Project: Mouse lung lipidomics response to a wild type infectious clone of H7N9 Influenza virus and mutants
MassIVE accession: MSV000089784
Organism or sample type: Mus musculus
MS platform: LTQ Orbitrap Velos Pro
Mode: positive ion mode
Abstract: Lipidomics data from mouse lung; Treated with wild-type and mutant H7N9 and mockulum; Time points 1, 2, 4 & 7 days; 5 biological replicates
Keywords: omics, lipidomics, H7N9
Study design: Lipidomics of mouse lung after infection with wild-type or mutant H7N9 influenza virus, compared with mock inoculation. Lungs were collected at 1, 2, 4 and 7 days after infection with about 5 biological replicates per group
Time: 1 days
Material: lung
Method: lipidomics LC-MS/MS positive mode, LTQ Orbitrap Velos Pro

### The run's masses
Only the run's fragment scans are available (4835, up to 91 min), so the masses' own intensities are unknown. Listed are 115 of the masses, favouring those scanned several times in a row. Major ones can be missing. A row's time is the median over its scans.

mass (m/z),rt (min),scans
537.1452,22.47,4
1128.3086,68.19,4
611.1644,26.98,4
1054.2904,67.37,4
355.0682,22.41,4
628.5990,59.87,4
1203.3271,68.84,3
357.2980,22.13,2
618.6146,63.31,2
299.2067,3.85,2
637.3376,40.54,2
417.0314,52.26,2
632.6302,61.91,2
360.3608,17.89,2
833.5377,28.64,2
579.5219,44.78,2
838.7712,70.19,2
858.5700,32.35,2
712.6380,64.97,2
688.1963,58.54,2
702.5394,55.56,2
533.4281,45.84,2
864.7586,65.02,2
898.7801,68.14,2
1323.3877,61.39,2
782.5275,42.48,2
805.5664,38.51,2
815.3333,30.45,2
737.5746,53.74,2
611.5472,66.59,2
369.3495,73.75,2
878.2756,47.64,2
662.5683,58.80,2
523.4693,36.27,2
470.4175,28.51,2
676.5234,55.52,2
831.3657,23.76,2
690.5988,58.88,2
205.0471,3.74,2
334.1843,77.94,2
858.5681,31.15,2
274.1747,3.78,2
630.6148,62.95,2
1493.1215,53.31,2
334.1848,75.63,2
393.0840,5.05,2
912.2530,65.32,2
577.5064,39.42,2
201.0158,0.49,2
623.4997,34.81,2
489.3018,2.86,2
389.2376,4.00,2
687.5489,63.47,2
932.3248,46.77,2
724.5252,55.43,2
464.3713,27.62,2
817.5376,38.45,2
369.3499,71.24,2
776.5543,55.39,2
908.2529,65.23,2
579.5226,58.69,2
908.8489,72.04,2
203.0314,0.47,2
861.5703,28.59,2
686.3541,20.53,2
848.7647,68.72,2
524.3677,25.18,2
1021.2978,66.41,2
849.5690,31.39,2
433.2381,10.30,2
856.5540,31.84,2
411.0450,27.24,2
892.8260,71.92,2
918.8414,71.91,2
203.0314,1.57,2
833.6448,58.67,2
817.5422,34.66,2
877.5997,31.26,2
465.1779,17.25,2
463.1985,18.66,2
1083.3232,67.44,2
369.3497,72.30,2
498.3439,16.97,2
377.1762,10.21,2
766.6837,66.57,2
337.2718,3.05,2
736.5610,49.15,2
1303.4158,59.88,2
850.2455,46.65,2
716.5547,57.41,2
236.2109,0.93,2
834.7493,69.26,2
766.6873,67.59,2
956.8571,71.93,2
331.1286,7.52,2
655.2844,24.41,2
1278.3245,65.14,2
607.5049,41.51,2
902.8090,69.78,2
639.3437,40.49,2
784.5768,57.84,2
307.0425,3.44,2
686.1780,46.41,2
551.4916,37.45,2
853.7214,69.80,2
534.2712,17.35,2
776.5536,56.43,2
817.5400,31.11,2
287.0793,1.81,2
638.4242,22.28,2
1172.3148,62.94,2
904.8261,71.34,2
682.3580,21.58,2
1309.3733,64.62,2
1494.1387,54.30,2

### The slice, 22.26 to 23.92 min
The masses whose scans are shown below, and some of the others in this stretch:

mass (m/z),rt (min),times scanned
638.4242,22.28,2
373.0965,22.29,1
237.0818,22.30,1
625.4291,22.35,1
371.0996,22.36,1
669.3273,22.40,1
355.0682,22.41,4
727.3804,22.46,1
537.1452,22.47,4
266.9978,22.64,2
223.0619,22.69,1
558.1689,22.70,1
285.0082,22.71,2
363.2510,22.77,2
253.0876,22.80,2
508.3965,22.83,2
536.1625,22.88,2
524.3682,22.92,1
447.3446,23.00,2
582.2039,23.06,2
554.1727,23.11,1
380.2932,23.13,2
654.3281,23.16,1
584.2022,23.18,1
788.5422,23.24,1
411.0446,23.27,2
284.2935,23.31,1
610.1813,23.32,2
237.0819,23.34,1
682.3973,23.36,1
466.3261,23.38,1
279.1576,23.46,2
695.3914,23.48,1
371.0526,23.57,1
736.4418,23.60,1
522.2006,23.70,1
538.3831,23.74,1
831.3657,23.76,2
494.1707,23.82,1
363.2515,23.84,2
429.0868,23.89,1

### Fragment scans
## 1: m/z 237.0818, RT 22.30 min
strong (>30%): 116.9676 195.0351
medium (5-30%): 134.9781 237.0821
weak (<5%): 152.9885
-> Likely inorganic or metal-containing ion.

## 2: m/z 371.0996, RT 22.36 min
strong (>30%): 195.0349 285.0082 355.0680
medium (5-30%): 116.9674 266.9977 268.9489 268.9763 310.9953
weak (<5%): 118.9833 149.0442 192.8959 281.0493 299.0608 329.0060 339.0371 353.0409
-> Likely siloxane background ion.

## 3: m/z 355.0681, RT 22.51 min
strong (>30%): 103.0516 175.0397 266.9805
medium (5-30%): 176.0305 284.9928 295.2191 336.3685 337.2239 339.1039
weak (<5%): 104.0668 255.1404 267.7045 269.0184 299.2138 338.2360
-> Likely siloxane background ion. This scan alone may not settle the call.

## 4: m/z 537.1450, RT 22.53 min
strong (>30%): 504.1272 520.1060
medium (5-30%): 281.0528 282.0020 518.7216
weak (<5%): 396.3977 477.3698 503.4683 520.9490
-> Likely siloxane background ion. This scan alone may not settle the call.

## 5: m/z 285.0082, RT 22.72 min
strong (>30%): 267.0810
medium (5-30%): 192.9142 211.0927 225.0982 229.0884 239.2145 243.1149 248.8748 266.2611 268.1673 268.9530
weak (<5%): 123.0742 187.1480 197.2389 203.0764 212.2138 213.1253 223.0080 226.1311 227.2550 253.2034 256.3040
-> Likely inorganic or metal-containing ion. This scan alone may not settle the call.

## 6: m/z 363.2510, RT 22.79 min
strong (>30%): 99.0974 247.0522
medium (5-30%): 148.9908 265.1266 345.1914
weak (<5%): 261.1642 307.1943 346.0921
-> Composition C22H35O4+; not identified further. This scan alone may not settle the call. Some main peaks are unassigned, so the spectrum may be mixed.

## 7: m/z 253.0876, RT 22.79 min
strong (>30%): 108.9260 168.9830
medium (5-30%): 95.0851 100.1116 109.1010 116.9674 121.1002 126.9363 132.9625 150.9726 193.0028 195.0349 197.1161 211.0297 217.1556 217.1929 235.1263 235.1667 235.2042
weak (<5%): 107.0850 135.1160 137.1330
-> Small ions: 121.1002 C9H13+, 109.1010 C8H13+, 95.0851 C7H11+.

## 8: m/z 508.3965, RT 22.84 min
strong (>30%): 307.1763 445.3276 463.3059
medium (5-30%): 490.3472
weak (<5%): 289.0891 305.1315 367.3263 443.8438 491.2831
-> Tentative composition C30H54NO5+.
Fragment ions: 307.1763 = C17H25NO4+•; 445.3276 = C28H45O4+

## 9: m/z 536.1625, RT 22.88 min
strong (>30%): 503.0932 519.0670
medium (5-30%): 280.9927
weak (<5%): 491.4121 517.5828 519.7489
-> Likely siloxane background ion. This scan alone may not settle the call.

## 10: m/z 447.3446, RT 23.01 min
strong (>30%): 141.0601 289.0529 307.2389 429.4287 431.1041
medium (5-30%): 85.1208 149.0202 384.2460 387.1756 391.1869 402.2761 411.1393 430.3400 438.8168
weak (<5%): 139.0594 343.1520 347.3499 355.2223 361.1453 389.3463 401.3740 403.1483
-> Tentative composition C28H47O4+. This scan alone may not settle the call. Some main peaks are unassigned, so the spectrum may be mixed.

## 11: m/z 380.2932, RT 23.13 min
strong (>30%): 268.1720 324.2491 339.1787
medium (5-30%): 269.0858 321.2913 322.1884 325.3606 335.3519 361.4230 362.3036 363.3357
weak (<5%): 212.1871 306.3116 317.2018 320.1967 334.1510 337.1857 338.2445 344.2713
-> Composition C26H38NO+; not identified further. This scan alone may not settle the call. Some main peaks are unassigned, so the spectrum may be mixed.

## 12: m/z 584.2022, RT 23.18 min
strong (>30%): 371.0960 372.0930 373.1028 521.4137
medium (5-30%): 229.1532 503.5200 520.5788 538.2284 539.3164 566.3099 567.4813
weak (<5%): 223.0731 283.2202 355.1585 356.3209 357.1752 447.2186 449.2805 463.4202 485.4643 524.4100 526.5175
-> Tentative composition C29H32ClFN5O5+. This scan alone may not settle the call.
Fragment ions: 229.1532 = C11H21N2O3+; 371.0960 = C14H18ClN5O5+•; 372.0930 = C24H16ClFN+

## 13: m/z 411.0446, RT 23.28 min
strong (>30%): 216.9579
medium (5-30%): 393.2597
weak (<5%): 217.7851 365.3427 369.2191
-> Likely inorganic or metal-containing ion. This scan alone may not settle the call.

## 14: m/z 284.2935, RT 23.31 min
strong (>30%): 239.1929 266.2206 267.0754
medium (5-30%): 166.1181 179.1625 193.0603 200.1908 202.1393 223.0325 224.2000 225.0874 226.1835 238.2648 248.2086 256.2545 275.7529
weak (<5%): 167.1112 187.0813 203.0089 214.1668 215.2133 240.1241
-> Tentative composition C18H38NO+. Some main peaks are unassigned, so the spectrum may be mixed.

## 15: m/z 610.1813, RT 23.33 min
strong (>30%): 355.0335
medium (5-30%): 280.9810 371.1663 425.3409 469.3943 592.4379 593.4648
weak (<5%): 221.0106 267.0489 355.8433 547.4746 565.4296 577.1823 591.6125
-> Likely siloxane background ion. This scan alone may not settle the call.

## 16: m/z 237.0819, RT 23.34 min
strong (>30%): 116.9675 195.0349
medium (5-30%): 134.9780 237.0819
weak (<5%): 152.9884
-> Likely inorganic or metal-containing ion.

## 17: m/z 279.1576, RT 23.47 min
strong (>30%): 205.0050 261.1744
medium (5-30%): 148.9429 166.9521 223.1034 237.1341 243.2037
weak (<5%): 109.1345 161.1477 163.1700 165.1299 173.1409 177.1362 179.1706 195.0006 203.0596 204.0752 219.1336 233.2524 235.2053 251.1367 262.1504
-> Composition C16H23O4+; not identified further. This scan alone may not settle the call. Some main peaks are unassigned, so the spectrum may be mixed.

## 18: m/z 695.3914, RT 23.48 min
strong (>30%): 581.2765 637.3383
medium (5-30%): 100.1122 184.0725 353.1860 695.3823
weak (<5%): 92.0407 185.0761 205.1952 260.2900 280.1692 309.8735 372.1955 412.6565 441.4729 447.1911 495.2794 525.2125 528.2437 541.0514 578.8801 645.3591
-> Tentative formulas, best first: C32H59N2O14+ 0.32. Small ions: 100.1122 C6H14N+.

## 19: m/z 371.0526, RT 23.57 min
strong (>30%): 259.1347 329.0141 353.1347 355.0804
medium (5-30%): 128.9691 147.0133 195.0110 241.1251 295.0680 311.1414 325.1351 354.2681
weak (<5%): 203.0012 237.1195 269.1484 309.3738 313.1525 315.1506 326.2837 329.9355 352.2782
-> Likely metal adduct ion. This scan alone may not settle the call.

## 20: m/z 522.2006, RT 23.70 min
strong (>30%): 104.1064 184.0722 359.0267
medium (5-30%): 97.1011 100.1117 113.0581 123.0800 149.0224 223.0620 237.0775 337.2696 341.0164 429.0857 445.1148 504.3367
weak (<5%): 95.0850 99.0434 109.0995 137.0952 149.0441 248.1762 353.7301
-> Small ions: 123.0800 C8H11O+, 104.1064 C5H14NO+, 100.1117 C6H14N+, 97.1011 C7H13+.

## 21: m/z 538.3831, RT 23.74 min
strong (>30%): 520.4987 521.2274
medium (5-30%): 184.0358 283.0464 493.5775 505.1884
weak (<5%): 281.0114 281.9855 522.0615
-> Tentative composition C27H57NO7P+. Some main peaks are unassigned, so the spectrum may be mixed.

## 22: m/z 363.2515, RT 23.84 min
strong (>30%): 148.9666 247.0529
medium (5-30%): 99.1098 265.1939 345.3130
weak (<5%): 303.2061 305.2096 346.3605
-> Composition C22H35O4+; not identified further. This scan alone may not settle the call. Some main peaks are unassigned, so the spectrum may be mixed.

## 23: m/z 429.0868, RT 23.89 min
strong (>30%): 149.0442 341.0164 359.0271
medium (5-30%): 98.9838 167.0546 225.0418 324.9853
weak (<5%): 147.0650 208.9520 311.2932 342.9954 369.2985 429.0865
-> Likely siloxane background ion.

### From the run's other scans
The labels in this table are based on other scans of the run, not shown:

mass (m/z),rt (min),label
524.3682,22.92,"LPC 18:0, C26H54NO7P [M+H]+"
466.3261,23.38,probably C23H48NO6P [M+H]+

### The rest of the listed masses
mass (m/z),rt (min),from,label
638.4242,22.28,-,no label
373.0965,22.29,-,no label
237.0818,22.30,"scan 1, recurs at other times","probably an inorganic or metal-containing ion (perhaps background, or a peak's tail)"
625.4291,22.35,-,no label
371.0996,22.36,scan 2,probably a siloxane background ion
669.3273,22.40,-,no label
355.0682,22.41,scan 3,probably a siloxane background ion
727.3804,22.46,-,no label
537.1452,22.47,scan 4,probably a siloxane background ion
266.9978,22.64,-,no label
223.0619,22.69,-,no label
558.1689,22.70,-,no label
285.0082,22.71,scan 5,probably an inorganic or metal-containing ion
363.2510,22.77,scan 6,probably C22H35O4+ (the spectrum may be mixed)
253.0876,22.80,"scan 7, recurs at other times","no label (perhaps background, or a peak's tail)"
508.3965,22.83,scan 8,tentatively C30H54NO5+
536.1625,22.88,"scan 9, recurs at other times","probably a siloxane background ion (perhaps background, or a peak's tail)"
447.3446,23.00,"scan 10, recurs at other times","tentatively C28H47O4+ (the spectrum may be mixed) (perhaps background, or a peak's tail)"
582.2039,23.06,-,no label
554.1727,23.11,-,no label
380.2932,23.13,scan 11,probably C26H38NO+ (the spectrum may be mixed)
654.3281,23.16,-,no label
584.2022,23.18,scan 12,tentatively C29H32ClFN5O5+
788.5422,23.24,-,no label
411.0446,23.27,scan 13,probably an inorganic or metal-containing ion
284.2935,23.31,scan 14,tentatively C18H38NO+ (the spectrum may be mixed)
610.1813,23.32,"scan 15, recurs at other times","probably a siloxane background ion (perhaps background, or a peak's tail)"
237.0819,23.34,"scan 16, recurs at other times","probably an inorganic or metal-containing ion (perhaps background, or a peak's tail)"
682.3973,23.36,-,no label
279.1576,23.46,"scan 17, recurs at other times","probably C16H23O4+ (the spectrum may be mixed) (perhaps background, or a peak's tail)"
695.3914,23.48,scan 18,no label
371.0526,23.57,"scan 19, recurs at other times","probably a metal adduct ion (perhaps background, or a peak's tail)"
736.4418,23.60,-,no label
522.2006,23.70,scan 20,no label
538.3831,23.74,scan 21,tentatively C27H57NO7P+ (the spectrum may be mixed)
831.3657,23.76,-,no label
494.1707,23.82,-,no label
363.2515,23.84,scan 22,probably C22H35O4+ (the spectrum may be mixed)
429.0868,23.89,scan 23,probably a siloxane background ion